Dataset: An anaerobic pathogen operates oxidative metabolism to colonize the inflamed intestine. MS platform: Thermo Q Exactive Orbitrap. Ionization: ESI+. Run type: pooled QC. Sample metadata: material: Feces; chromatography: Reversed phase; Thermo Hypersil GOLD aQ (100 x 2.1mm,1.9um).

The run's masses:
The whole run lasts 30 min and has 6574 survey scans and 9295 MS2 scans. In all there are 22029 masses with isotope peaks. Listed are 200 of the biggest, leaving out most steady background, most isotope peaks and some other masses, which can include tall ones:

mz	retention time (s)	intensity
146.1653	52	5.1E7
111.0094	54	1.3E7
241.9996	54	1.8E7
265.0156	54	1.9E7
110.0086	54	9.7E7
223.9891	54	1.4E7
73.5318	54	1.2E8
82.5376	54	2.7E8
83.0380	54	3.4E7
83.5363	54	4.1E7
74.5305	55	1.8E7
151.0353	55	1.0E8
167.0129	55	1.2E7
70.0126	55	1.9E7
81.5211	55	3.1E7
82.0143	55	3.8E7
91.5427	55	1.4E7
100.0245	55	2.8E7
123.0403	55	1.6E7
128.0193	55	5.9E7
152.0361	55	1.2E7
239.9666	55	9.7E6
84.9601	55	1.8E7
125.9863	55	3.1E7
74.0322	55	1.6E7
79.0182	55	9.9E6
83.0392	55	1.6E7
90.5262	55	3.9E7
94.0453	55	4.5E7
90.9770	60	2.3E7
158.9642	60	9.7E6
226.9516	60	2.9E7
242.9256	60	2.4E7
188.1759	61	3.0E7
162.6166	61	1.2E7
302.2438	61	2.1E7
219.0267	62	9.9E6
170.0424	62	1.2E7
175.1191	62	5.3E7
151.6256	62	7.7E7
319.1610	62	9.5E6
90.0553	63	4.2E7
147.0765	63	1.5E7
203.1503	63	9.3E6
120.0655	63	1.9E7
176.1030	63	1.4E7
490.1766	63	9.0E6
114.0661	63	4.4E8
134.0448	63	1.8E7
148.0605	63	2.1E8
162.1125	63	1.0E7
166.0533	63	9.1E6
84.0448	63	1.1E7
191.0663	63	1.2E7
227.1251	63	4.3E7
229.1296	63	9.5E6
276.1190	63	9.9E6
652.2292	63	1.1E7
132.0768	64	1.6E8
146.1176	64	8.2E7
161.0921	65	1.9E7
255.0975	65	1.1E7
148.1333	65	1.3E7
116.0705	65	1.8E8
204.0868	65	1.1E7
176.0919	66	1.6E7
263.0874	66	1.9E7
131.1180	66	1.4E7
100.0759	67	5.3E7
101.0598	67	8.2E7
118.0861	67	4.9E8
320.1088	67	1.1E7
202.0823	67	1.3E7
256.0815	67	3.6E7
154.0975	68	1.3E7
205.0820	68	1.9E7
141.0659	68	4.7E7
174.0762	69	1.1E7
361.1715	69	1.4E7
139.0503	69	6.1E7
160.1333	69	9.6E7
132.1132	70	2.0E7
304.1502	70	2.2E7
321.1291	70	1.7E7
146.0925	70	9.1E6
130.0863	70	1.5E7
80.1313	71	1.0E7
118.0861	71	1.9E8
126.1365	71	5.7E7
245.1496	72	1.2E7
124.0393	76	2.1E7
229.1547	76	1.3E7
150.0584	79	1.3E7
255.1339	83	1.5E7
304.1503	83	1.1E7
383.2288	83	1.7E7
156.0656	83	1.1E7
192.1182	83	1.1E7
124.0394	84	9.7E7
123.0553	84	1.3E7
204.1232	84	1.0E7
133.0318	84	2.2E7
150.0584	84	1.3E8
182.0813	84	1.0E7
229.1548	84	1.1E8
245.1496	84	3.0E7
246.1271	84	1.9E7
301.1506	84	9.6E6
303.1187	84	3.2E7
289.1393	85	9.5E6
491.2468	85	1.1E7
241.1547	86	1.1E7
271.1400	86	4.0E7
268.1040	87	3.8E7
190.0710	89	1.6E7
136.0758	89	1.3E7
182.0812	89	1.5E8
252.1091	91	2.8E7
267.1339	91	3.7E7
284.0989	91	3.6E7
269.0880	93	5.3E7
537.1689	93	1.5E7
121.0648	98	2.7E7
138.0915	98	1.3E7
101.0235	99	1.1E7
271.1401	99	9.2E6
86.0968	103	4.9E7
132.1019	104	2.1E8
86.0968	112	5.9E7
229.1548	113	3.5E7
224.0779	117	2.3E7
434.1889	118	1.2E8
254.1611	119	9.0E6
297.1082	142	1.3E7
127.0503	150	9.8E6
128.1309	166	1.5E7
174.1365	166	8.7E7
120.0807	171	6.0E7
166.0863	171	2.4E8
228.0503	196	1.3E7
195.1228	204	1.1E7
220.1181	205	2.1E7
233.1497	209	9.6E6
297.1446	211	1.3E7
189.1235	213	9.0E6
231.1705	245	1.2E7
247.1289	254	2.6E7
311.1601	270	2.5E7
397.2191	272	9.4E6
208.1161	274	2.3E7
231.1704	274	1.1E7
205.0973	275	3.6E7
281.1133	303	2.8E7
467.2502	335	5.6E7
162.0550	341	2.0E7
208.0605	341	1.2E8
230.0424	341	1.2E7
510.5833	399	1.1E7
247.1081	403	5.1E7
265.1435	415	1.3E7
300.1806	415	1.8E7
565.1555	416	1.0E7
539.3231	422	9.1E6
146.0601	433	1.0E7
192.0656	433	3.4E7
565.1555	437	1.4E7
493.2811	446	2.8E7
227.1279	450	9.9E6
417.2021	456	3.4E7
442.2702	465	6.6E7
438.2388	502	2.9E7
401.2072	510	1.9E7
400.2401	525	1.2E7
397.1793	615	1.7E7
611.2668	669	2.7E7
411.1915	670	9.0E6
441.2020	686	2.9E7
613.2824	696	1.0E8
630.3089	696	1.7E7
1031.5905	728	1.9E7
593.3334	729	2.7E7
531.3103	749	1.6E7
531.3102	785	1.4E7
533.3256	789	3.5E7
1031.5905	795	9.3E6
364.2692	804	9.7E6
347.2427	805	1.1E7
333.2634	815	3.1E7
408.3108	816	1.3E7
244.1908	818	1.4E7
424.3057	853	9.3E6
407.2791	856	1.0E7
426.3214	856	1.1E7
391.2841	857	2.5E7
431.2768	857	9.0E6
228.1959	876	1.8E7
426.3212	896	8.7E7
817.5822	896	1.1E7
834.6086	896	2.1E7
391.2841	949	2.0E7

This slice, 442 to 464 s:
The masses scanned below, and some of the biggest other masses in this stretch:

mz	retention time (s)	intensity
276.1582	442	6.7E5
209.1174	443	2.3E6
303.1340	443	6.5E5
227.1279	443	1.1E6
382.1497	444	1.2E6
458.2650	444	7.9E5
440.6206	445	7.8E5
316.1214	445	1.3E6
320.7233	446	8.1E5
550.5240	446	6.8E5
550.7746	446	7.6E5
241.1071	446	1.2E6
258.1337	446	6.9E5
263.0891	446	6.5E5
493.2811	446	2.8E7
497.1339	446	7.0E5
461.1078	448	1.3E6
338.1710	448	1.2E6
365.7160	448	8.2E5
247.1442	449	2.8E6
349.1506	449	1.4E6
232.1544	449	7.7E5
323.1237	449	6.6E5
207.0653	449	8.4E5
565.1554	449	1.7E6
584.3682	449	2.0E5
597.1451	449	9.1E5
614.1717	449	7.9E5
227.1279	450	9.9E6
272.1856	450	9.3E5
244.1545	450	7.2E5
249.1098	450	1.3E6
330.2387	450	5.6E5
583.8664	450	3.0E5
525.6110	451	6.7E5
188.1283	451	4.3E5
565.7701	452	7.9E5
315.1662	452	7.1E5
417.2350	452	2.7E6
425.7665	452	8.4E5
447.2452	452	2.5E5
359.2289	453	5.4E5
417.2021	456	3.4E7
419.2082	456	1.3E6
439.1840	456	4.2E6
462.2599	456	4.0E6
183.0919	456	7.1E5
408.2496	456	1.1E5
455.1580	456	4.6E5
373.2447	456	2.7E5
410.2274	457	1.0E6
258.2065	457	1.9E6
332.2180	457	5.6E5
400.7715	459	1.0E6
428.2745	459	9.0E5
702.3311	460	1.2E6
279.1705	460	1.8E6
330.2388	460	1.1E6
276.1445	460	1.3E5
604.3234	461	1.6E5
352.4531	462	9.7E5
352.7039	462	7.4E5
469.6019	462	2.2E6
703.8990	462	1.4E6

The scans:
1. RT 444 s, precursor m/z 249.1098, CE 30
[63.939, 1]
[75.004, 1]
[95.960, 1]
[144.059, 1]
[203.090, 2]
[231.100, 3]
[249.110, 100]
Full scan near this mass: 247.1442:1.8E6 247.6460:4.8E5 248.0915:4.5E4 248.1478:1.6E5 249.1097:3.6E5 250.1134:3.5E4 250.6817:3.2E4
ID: Ion formula probably C12H18NaO4+.

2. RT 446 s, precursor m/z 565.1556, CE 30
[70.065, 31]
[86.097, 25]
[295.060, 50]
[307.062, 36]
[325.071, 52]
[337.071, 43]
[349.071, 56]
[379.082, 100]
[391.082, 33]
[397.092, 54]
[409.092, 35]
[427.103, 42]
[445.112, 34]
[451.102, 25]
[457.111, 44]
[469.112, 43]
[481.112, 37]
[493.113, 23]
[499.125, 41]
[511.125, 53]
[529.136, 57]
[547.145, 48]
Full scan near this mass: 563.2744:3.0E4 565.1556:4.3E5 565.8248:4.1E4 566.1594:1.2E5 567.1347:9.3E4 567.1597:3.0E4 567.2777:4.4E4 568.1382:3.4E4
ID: Losses from the precursor: H2O to 547.145, 2 H2O to 529.136, 3 H2O to 511.125. Low-mass fragments fit 86.097 C5H12N+, 70.065 C4H8N+. Possible markers: 86.097 (leucine or isoleucine immonium), 70.065 (proline immonium).

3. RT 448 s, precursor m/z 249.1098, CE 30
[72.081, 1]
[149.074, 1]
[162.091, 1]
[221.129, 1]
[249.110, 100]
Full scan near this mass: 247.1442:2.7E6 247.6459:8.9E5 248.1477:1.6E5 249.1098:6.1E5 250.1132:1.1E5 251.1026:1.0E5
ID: Ion formula probably C12H18NaO4+. A better scan would help confirm this.

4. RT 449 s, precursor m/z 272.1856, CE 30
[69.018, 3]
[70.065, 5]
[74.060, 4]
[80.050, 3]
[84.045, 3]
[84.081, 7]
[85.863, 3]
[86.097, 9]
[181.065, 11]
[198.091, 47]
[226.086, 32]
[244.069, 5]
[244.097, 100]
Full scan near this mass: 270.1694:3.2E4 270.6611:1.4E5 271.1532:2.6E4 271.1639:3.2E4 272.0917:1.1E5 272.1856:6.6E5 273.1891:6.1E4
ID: Ion formula probably C14H26NO4+. This spectrum alone may not be enough to confirm it. Some main peaks are unassigned, so the spectrum may be mixed.

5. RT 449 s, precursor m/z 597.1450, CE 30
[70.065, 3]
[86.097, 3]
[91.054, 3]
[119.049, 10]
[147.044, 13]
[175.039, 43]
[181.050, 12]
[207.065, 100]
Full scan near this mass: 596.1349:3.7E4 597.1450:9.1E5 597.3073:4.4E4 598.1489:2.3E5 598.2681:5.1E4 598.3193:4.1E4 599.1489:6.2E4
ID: Ion formula probably C26H29O16+. Estimated probability 0.79. Class: Organooxygen compounds.
Peak formulas, by exact mass: 119.049 C8H7O+ | 147.044 C9H7O2+ | 175.039 C10H7O3+ | 181.050 C9H9O4+ | 207.065 C11H11O4+

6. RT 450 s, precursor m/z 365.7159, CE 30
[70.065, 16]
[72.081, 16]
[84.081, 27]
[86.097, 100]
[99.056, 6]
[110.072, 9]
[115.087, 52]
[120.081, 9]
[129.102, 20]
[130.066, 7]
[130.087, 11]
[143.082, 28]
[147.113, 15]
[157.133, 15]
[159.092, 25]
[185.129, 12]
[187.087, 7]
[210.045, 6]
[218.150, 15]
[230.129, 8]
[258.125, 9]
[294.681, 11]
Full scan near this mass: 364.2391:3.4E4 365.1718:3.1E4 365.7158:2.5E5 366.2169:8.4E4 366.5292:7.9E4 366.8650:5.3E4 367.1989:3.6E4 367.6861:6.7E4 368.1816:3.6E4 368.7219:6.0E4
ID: Low-mass fragments fit 159.092 C10H11N2+, 157.133 C8H17N2O+, 147.113 C6H15N2O2+, 143.082 C6H11N2O2+, 130.087 C6H12NO2+, 129.102 C6H13N2O+, 120.081 C8H10N+, 115.087 C5H11N2O+, 110.072 C5H8N3+, 86.097 C5H12N+, 84.081 C5H10N+, 72.081 C4H10N+, 70.065 C4H8N+. Possible markers: 159.092 (tryptophan immonium), 86.097 (leucine or isoleucine immonium), 84.081 (lysine or pipecolate immonium).

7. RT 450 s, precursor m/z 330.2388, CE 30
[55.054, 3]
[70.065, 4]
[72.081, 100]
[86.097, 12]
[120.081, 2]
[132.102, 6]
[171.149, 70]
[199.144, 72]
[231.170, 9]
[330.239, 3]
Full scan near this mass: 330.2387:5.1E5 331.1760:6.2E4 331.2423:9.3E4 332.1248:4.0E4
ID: C16H32N3O4+; most likely C16H31N3O4 as [M+H]+. No structure assigned. Estimated probability 0.99.
Peak formulas, by exact mass: 72.081 C4H10N+ | 86.097 C5H12N+ | 132.102 C6H14NO2+ loss of C10H18N2O2 | 171.149 C9H19N2O+ loss of C7H13NO3 | 199.144 C10H19N2O2+ loss of C6H13NO2 | 231.170 C11H23N2O3+ loss of C5H9NO | 330.239 C16H32N3O4+ (precursor)
Candidates for C16H31N3O4 [M+H]+, with the chance of each: Val-Val-Leu, CC(C)CC(NC(=O)C(NC(=O)C(N)C(C)C)C(C)C)C(=O)O: 0.29 | Val-Val-Ile, CCC(C)C(NC(=O)C(NC(=O)C(N)C(C)C)C(C)C)C(=O)O: 0.18 | none of these: 0.53

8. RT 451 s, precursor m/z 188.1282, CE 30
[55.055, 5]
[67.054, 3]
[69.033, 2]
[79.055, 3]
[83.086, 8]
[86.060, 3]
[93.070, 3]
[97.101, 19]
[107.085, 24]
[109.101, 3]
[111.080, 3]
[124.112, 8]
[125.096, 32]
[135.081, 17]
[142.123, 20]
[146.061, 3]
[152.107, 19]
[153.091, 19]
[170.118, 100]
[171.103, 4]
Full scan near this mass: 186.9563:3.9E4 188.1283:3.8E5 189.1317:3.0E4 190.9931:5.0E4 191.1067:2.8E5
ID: [M+H]+ of C9H17NO3; best candidate, uncertain: 9-amino-9-oxononanoic acid, NC(=O)CCCCCCCC(=O)O. Estimated probability 0.53. Class: Fatty Acyls.
Peak formulas, by exact mass: 55.055 C4H7+ loss of C5H11NO3 | 83.086 C6H11+ loss of C3H7NO3 | 97.101 C7H13+ loss of C2H5NO3 | 107.085 C8H11+ | 124.112 C8H14N+ loss of CH2O2 + H2O | 125.096 C8H13O+ loss of CH5NO2 | 135.081 C9H11O+ loss of 2 H2O + NH3 | 142.123 C8H16NO+ loss of CH2O2 | 152.107 C9H14NO+ loss of 2 H2O | 153.091 C9H13O2+ loss of H2O + NH3 | 170.118 C9H16NO2+ loss of H2O
Candidates for C9H17NO3 [M+H]+, with the chance of each: 9-amino-9-oxononanoic acid, NC(=O)CCCCCCCC(=O)O: 0.53 | 8-amino-7-oxononanoic acid, CC(N)C(=O)CCCCCC(=O)O: 0.07 | 8-amino-2-methyl-8-oxooctanoic acid, CC(CCCCCC(N)=O)C(=O)O: 0.05 | none of these: 0.35

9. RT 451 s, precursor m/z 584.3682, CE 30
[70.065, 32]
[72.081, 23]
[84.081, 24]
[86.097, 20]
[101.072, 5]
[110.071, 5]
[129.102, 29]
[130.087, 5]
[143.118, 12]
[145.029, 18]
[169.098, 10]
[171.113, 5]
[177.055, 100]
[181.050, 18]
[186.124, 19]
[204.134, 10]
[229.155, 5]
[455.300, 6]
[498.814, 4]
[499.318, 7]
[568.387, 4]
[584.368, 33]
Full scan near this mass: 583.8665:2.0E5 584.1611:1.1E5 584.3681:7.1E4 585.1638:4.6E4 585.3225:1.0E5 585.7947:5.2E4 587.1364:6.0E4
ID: Low-mass fragments fit 171.113 C8H15N2O2+, 169.098 C8H13N2O2+, 143.118 C7H15N2O+, 129.102 C6H13N2O+, 86.097 C5H12N+, 84.081 C5H10N+, 72.081 C4H10N+, 70.065 C4H8N+. Possible markers: 86.097 (leucine or isoleucine immonium), 84.081 (lysine or pipecolate immonium), 70.065 (proline immonium). The spectrum may be mixed.

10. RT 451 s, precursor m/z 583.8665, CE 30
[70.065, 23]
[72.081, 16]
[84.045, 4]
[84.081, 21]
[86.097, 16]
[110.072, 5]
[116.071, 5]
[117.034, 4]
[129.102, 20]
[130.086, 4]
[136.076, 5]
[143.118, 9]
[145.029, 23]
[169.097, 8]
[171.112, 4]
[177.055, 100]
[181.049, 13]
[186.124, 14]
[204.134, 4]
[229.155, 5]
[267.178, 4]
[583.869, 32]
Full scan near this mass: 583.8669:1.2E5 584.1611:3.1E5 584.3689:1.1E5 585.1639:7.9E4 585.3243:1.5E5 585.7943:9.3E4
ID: Low-mass fragments fit 169.097 C8H13N2O2+, 143.118 C7H15N2O+, 136.076 C8H10NO+, 129.102 C6H13N2O+, 110.072 C5H8N3+, 86.097 C5H12N+, 84.081 C5H10N+, 72.081 C4H10N+, 70.065 C4H8N+. Possible markers: 86.097 (leucine or isoleucine immonium), 84.081 (lysine or pipecolate immonium), 70.065 (proline immonium). The spectrum may be mixed.

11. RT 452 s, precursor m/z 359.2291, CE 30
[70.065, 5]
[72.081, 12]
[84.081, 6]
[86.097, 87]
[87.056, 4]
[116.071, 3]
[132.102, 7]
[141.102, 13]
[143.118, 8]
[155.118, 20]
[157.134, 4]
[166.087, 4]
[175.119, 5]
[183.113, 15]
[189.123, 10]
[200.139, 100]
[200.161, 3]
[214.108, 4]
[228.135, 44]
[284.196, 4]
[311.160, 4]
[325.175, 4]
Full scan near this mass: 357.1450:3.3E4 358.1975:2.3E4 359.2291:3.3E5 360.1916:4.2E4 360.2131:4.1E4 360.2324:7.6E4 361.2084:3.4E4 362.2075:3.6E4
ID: C16H31N4O5+; most likely C16H30N4O5 as [M+H]+. No structure assigned. Estimated probability 0.98. Class: Polypeptides.
Peak formulas, by exact mass: 70.065 C4H8N+ | 72.081 C4H10N+ | 84.081 C5H10N+ | 86.097 C5H12N+ | 132.102 C6H14NO2+ | 141.102 C7H13N2O+ | 143.118 C7H15N2O+ | 155.118 C8H15N2O+ | 175.119 C6H15N4O2+ loss of C10H16O3 | 183.113 C9H15N2O2+ loss of C7H16N2O3 | 189.123 C8H17N2O3+ loss of C8H14N2O2 | 200.139 C9H18N3O2+ loss of C7H13NO3 | 228.135 C10H18N3O3+ loss of C6H13NO2
Candidates for C16H30N4O5 [M+H]+, with the chance of each: Asn-Ile-Ile, CCC(C)C(NC(=O)C(NC(=O)C(N)CC(N)=O)C(C)CC)C(=O)O: 0.10 | Asn-Ile-Leu, CCC(C)C(NC(=O)C(N)CC(N)=O)C(=O)NC(CC(C)C)C(=O)O: 0.04 | Asn-Leu-Ile, CCC(C)C(NC(=O)C(CC(C)C)NC(=O)C(N)CC(N)=O)C(=O)O: 0.04 | none of these: 0.82

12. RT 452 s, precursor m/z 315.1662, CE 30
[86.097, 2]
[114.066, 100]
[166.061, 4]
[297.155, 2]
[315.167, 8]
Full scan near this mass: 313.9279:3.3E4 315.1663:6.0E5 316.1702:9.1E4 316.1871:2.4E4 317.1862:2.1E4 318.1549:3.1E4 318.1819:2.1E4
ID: C13H23N4O5+; most likely C13H22N4O5 as [M+H]+. No structure assigned. Estimated probability 0.86.
Peak formulas, by exact mass: 114.066 C4H8N3O+ | 166.061 C7H8N3O2+ loss of C6H15NO3 | 315.167 C13H23N4O5+ (precursor)

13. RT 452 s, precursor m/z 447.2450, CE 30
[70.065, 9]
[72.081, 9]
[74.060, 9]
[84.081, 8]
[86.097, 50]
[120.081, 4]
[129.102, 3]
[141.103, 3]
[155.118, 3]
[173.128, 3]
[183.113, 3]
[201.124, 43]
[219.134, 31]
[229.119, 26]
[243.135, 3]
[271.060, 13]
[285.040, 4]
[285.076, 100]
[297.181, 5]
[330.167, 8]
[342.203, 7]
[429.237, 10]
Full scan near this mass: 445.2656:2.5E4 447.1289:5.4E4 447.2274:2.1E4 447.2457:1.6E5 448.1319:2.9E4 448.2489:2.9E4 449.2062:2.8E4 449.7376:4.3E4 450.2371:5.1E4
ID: Ion formula probably C19H35N4O8+. This spectrum alone may not be enough to confirm it. Estimated probability 0.79.
Peak formulas, by exact mass: 70.065 C4H8N+ | 72.081 C4H10N+ | 74.060 C3H8NO+ | 84.081 C5H10N+ | 86.097 C5H12N+ | 201.124 C9H17N2O3+ | 219.134 C9H19N2O4+ | 229.119 C10H17N2O4+ | 297.181 C15H25N2O4+ loss of C4H10N2O4 | 342.203 C16H28N3O5+ loss of C3H7NO3

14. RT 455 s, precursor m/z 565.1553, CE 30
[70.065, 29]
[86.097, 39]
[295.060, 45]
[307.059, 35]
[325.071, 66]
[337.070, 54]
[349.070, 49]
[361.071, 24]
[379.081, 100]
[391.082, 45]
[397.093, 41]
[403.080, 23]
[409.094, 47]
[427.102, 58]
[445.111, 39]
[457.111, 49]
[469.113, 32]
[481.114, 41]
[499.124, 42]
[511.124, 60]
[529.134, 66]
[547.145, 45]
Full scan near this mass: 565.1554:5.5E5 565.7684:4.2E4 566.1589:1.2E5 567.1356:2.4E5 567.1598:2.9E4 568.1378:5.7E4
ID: Losses from the precursor: H2O to 547.145, 2 H2O to 529.134, 3 H2O to 511.124. Low-mass fragments fit 86.097 C5H12N+, 70.065 C4H8N+. Possible markers: 86.097 (leucine or isoleucine immonium), 70.065 (proline immonium).

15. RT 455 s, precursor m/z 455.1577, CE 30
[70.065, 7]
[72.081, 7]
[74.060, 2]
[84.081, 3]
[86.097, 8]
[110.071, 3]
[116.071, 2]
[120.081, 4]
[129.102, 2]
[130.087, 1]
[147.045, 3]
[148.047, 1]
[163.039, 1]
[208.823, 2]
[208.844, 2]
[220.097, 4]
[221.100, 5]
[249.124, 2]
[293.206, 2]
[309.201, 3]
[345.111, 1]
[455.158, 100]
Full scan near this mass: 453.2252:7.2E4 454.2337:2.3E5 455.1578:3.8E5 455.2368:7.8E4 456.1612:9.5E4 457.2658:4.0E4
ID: C22H28KN2O6+; most likely C22H28N2O6 as [M+K]+. No structure assigned. Estimated probability 0.89. Class: Phenols. Another ion of the same compound would help confirm this.
Peak formulas, by exact mass: 70.065 C4H8N+ | 72.081 C4H10N+ | 74.060 C3H8NO+ | 84.081 C5H10N+ | 86.097 C5H12N+ | 116.071 C5H10NO2+ | 120.081 C8H10N+ | 129.102 C6H13N2O+ | 130.087 C6H12NO2+ | 147.045 C9H7O2+ | 163.039 C9H7O3+ | 220.097 C12H14NO3+ | 249.124 C13H17N2O3+ | 345.111 C17H22KO5+ loss of C5H6N2O | 455.158 C22H28KN2O6+ (precursor)

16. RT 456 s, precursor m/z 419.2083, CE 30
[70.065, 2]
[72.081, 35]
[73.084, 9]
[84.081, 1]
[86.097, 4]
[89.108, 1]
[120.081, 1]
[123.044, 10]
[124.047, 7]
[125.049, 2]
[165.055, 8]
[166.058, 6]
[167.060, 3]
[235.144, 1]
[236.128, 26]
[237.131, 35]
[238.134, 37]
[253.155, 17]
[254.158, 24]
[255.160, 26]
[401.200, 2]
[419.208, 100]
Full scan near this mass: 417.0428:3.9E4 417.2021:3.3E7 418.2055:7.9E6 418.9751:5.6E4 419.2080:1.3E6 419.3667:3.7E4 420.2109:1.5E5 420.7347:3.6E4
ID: Low-mass fragments fit 123.044 C7H7O2+, 86.097 C5H12N+, 72.081 C4H10N+, 70.065 C4H8N+.

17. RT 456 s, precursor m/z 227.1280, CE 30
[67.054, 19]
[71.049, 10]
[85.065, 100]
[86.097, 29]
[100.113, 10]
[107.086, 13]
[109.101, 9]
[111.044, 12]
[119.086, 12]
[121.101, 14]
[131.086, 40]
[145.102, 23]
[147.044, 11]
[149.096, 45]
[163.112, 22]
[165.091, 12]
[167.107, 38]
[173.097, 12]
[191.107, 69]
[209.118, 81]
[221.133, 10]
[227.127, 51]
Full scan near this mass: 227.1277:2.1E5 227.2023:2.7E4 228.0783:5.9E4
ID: This mass peaks at the same time as that of scan 1, and together they fit one molecule, C12H18O4, as [M+Na]+ there and [M+H]+ here. From this scan alone: Losses from the precursor: H2O to 209.118, 2 H2O to 191.107, C2H4O2 to 167.107, CH2O2 + H2O to 163.112. Low-mass fragments fit 167.107 C10H15O2+, 163.112 C11H15O+, 149.096 C10H13O+, 121.101 C9H13+, 119.086 C9H11+, 111.044 C6H7O2+, 109.101 C8H13+, 107.086 C8H11+, 86.097 C5H12N+, 85.065 C5H9O+, 71.049 C4H7O+, 67.054 C5H7+. Possible markers: 86.097 (leucine or isoleucine immonium).

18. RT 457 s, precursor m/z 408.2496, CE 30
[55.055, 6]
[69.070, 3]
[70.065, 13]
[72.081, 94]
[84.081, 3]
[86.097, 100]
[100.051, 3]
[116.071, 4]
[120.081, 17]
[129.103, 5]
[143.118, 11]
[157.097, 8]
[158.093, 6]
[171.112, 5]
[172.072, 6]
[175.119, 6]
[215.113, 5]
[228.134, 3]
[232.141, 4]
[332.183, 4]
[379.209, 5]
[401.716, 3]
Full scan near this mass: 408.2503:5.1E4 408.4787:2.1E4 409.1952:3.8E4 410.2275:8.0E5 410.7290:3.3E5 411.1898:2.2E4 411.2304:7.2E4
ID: Ion formula probably C21H34N3O5+. This spectrum alone may not be enough to confirm it. Estimated probability 0.79.
Peak formulas, by exact mass: 55.055 C4H7+ | 70.065 C4H8N+ | 72.081 C4H10N+ | 86.097 C5H12N+ | 116.071 C5H10NO2+ | 120.081 C8H10N+ | 129.103 C6H13N2O+ | 143.118 C7H15N2O+ | 157.097 C7H13N2O2+ | 158.093 C6H12N3O2+ | 171.112 C8H15N2O2+ | 172.072 C6H10N3O3+
Candidates for C21H33N3O5 [M+H]+, with the chance of each: Tyr-Leu-Leu, CC(C)CC(NC(=O)C(CC(C)C)NC(=O)C(N)Cc1ccc(O)cc1)C(=O)O: 0.14 | Neurotensin 11-13, CCC(C)C(NC(=O)C(N)Cc1ccc(O)cc1)C(=O)NC(CC(C)C)C(=O)O: 0.09 | Tyr-Leu-Ile, CCC(C)C(NC(=O)C(CC(C)C)NC(=O)C(N)Cc1ccc(O)cc1)C(=O)O: 0.04 | none of these: 0.73

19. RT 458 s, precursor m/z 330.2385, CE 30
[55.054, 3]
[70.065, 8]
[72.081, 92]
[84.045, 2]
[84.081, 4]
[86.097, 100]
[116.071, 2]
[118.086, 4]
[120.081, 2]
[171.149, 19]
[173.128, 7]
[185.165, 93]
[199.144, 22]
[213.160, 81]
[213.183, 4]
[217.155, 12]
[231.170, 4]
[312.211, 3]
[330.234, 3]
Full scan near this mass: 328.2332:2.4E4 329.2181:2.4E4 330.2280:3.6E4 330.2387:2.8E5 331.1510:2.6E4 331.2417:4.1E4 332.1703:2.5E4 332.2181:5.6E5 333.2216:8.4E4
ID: Tentatively Val-Val-Ile, CCC(C)C(NC(=O)C(NC(=O)C(N)C(C)C)C(C)C)C(=O)O or a related isomer (C16H31N3O4, [M+H]+). Estimated probability 0.53. Class: Polypeptides.
Peak formulas, by exact mass: 70.065 C4H8N+ | 72.081 C4H10N+ | 84.081 C5H10N+ | 86.097 C5H12N+ | 118.086 C5H12NO2+ | 171.149 C9H19N2O+ loss of C7H13NO3 | 173.128 C8H17N2O2+ loss of C8H15NO2 | 185.165 C10H21N2O+ loss of C6H11NO3 | 199.144 C10H19N2O2+ loss of C6H13NO2 | 213.160 C11H21N2O2+ loss of C5H11NO2 | 217.155 C10H21N2O3+ loss of C6H11NO
Candidates for C16H31N3O4 [M+H]+, with the chance of each: Val-Val-Ile, CCC(C)C(NC(=O)C(NC(=O)C(N)C(C)C)C(C)C)C(=O)O: 0.21 | Val-Ile-Val, CCC(C)C(NC(=O)C(N)C(C)C)C(=O)NC(C(=O)O)C(C)C: 0.13 | none of these: 0.66

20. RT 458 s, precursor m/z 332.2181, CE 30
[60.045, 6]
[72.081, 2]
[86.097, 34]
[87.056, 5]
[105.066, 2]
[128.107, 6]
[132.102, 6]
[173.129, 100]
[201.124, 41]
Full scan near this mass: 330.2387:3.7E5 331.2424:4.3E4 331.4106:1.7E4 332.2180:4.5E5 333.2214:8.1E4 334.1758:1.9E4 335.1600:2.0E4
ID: C15H30N3O5+; most likely C15H29N3O5 as [M+H]+. No structure assigned. Estimated probability 1.00. Class: Carboxylic acids and derivatives.
Peak formulas, by exact mass: 60.045 C2H6NO+ | 86.097 C5H12N+ | 87.056 C3H7N2O+ | 128.107 C7H14NO+ | 132.102 C6H14NO2+ | 173.129 C8H17N2O2+ loss of C7H13NO3 | 201.124 C9H17N2O3+ loss of C6H13NO2
Candidates for C15H29N3O5 [M+H]+, with the chance of each: Ser-Ile-Ile, CCC(C)C(NC(=O)C(NC(=O)C(N)CO)C(C)CC)C(=O)O: 0.16 | Ser-Ile-Leu, CCC(C)C(NC(=O)C(N)CO)C(=O)NC(CC(C)C)C(=O)O: 0.10 | Ser-Leu-Leu, CC(C)CC(NC(=O)C(CC(C)C)NC(=O)C(N)CO)C(=O)O: 0.04 | Ser-Leu-Ile, CCC(C)C(NC(=O)C(CC(C)C)NC(=O)C(N)CO)C(=O)O: 0.04 | none of these: 0.66

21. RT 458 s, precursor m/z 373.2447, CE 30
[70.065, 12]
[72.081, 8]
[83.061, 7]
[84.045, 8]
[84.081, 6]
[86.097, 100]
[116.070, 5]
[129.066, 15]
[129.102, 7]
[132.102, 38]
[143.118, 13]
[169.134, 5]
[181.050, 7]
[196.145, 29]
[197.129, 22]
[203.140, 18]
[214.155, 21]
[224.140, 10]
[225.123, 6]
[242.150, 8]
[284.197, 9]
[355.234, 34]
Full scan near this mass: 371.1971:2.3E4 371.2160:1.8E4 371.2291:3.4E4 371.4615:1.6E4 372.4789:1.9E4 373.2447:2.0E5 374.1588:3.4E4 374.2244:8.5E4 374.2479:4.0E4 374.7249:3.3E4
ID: C17H33N4O5+; most likely C17H32N4O5 as [M+H]+. No structure assigned. Estimated probability 0.98.
Peak formulas, by exact mass: 70.065 C4H8N+ | 72.081 C4H10N+ | 83.061 C4H7N2+ | 84.045 C4H6NO+ | 84.081 C5H10N+ | 86.097 C5H12N+ | 116.070 C5H10NO2+ | 129.066 C5H9N2O2+ | 129.102 C6H13N2O+ | 132.102 C6H14NO2+ | 143.118 C7H15N2O+ | 169.134 C9H17N2O+ | 196.145 C10H18N3O+ loss of C7H15NO4 | 197.129 C10H17N2O2+ loss of C7H16N2O3 | 203.140 C9H19N2O3+ loss of C8H14N2O2 | 214.155 C10H20N3O2+ loss of C7H13NO3 | 224.140 C11H18N3O2+ loss of C6H15NO3 | 225.123 C11H17N2O3+ loss of C6H16N2O2 | 242.150 C11H20N3O3+ loss of C6H13NO2 | 284.197 C14H26N3O3+ loss of C3H7NO2 | 355.234 C17H31N4O4+ loss of H2O
Candidates for C17H32N4O5 [M+H]+, with the chance of each: Gln-Ile-Leu, CCC(C)C(NC(=O)C(N)CCC(N)=O)C(=O)NC(CC(C)C)C(=O)O: 0.08 | Gln-Leu-Ile, CCC(C)C(NC(=O)C(CC(C)C)NC(=O)C(N)CCC(N)=O)C(=O)O: 0.05 | Gln-Leu-Leu, CC(C)CC(NC(=O)C(CC(C)C)NC(=O)C(N)CCC(N)=O)C(=O)O: 0.05 | none of these: 0.82

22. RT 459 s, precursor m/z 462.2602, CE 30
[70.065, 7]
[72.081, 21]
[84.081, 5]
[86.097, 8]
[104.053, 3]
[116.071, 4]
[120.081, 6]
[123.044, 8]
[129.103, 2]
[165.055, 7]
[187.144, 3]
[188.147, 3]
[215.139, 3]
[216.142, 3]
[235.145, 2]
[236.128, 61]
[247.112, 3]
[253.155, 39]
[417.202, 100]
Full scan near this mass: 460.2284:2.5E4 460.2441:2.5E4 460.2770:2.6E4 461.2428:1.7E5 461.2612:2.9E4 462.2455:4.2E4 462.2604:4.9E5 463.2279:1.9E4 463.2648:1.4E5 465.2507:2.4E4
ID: Ion formula probably C24H36N3O6+. Estimated probability 0.63.
Peak formulas, by exact mass: 70.065 C4H8N+ | 72.081 C4H10N+ | 84.081 C5H10N+ | 86.097 C5H12N+ | 116.071 C5H10NO2+ | 120.081 C8H10N+ | 123.044 C7H7O2+ | 165.055 C9H9O3+ | 236.128 C13H18NO3+ | 253.155 C13H21N2O3+ | 417.202 C22H29N2O6+ loss of C2H7N

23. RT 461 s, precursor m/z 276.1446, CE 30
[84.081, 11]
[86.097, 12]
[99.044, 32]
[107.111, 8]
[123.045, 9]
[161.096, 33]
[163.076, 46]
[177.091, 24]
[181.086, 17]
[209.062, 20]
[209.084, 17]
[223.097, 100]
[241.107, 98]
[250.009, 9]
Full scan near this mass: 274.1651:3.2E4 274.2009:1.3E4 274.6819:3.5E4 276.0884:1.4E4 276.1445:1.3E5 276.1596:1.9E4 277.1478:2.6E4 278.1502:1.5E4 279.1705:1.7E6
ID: C12H22NO6+; most likely C12H18O6 as [M+NH4]+. No structure assigned. Estimated probability 0.84.
Peak formulas, by exact mass: 99.044 C5H7O2+ loss of C7H15NO4 | 123.045 C7H7O2+ | 161.096 C11H13O+ | 163.076 C10H11O2+ | 177.091 C11H13O2+ | 181.086 C10H13O3+ | 223.097 C12H15O4+ loss of 2 H2O + NH3 | 241.107 C12H17O5+ loss of H2O + NH3

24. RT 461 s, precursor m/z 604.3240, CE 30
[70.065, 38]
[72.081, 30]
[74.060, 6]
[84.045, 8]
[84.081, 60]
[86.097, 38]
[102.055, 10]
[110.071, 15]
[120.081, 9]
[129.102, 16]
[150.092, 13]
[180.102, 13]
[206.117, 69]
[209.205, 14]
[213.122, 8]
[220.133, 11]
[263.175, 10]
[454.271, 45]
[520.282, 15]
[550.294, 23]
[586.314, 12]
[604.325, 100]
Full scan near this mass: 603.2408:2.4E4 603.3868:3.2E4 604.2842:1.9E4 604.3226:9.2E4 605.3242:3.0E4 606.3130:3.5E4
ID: Losses from the precursor: H2O to 586.314. Low-mass fragments fit 150.092 C9H12NO+, 129.102 C6H13N2O+, 120.081 C8H10N+, 110.071 C5H8N3+, 102.055 C4H8NO2+, 86.097 C5H12N+, 84.081 C5H10N+, 74.060 C3H8NO+, 72.081 C4H10N+, 70.065 C4H8N+. Possible markers: 110.071 (histidine immonium), 86.097 (leucine or isoleucine immonium), 84.081 (lysine or pipecolate immonium).

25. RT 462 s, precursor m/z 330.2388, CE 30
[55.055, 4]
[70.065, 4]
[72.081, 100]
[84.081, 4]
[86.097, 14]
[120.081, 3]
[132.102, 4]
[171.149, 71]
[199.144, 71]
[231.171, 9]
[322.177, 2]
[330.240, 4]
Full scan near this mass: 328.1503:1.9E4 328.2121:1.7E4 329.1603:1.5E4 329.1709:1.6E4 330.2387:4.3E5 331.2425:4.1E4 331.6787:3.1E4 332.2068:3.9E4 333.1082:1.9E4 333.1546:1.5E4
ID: C16H32N3O4+; most likely C16H31N3O4 as [M+H]+. No structure assigned. Estimated probability 0.99.
Peak formulas, by exact mass: 70.065 C4H8N+ | 72.081 C4H10N+ | 84.081 C5H10N+ | 86.097 C5H12N+ | 132.102 C6H14NO2+ loss of C10H18N2O2 | 171.149 C9H19N2O+ loss of C7H13NO3 | 199.144 C10H19N2O2+ loss of C6H13NO2 | 231.171 C11H23N2O3+ loss of C5H9NO | 330.240 C16H32N3O4+ (precursor)
Candidates for C16H31N3O4 [M+H]+, with the chance of each: Val-Val-Leu, CC(C)CC(NC(=O)C(NC(=O)C(N)C(C)C)C(C)C)C(=O)O: 0.29 | Val-Val-Ile, CCC(C)C(NC(=O)C(NC(=O)C(N)C(C)C)C(C)C)C(=O)O: 0.18 | none of these: 0.53

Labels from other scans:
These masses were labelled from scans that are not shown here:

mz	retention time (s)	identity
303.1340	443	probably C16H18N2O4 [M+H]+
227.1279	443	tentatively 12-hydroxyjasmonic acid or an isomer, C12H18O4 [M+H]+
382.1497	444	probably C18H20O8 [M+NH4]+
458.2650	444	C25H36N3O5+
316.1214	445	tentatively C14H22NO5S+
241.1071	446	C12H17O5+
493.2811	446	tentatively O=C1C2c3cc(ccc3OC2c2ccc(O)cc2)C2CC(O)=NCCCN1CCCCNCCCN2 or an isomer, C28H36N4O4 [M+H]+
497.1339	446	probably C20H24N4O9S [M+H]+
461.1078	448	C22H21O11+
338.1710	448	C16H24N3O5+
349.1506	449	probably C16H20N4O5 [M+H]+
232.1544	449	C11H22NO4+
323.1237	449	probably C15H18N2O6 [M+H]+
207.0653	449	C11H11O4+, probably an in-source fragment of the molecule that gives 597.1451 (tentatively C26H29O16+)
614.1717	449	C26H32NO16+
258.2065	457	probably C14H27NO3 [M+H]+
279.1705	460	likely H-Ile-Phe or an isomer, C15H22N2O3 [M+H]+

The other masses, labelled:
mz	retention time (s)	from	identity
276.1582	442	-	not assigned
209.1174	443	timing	probably [M+H-H2O]+ of the molecule that gives 227.1279 (tentatively 12-hydroxyjasmonic acid or an isomer)
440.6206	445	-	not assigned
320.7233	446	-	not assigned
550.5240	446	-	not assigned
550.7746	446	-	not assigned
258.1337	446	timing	probably [M+NH4]+ of the molecule that gives 241.1071 (C12H16O5)
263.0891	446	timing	probably [M+Na]+ of the molecule that gives 241.1071 (C12H16O5)
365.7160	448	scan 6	not assigned
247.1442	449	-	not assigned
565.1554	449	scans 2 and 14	not assigned
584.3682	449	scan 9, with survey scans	probably an isotope peak of 583.8664
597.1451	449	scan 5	tentatively C26H29O16+
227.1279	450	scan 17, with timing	probably [M+H]+ of the molecule that gives 249.1098 (tentatively C12H18O4)
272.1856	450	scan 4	tentatively C14H26NO4+ (the spectrum may be mixed)
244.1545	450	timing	probably [M+NH4]+ of the molecule that gives 249.1098 (tentatively C12H18O4)
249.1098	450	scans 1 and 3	tentatively C12H18NaO4+, which with 227.1279 and 244.1545 fits [M+Na]+ of C12H18O4
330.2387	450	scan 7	probably C16H31N3O4 [M+H]+
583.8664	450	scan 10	not assigned
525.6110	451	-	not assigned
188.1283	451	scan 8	tentatively 9-amino-9-oxononanoic acid, C9H17NO3 [M+H]+
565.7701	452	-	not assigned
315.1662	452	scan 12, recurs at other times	probably C13H22N4O5 [M+H]+ (perhaps background, or a peak's tail)
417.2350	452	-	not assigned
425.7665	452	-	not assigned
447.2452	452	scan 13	tentatively C19H35N4O8+
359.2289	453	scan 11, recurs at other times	probably C16H30N4O5 [M+H]+ (perhaps background, or a peak's tail)
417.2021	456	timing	probably [M+H]+ of the molecule that gives 455.1580 (C22H28N2O6)
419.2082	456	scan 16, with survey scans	probably an isotope peak of 417.2021
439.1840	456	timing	probably [M+Na]+ of the molecule that gives 455.1580 (C22H28N2O6)
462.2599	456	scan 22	tentatively C24H36N3O6+
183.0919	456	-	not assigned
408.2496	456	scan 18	tentatively C21H34N3O5+
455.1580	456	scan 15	probably C22H28N2O6 [M+K]+
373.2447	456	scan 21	probably C17H32N4O5 [M+H]+
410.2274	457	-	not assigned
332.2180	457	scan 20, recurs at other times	probably C15H29N3O5 [M+H]+ (perhaps background, or a peak's tail)
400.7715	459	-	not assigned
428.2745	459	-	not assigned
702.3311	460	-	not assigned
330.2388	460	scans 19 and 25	tentatively Val-Val-Ile or an isomer, C16H31N3O4 [M+H]+
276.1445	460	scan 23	probably C12H18O6 [M+NH4]+
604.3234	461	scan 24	not assigned
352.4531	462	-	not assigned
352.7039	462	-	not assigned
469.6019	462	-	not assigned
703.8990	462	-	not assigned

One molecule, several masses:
- At 443 s, 2 masses probably come from one molecule, tentatively 12-hydroxyjasmonic acid or an isomer (C12H18O4): 227.1279 [M+H]+ and 209.1174 [M+H-H2O]+.
- At 446 s, 3 masses probably come from one molecule, C12H16O5: 241.1071 [M+H]+, 263.0891 [M+Na]+ and 258.1337 [M+NH4]+.
- At 450 s, 3 masses probably come from one molecule, C12H18O4: 249.1098 [M+Na]+, 227.1279 [M+H]+ and 244.1545 [M+NH4]+.
- At 456 s, 3 masses probably come from one molecule, C22H28N2O6: 455.1580 [M+K]+, 417.2021 [M+H]+ and 439.1840 [M+Na]+.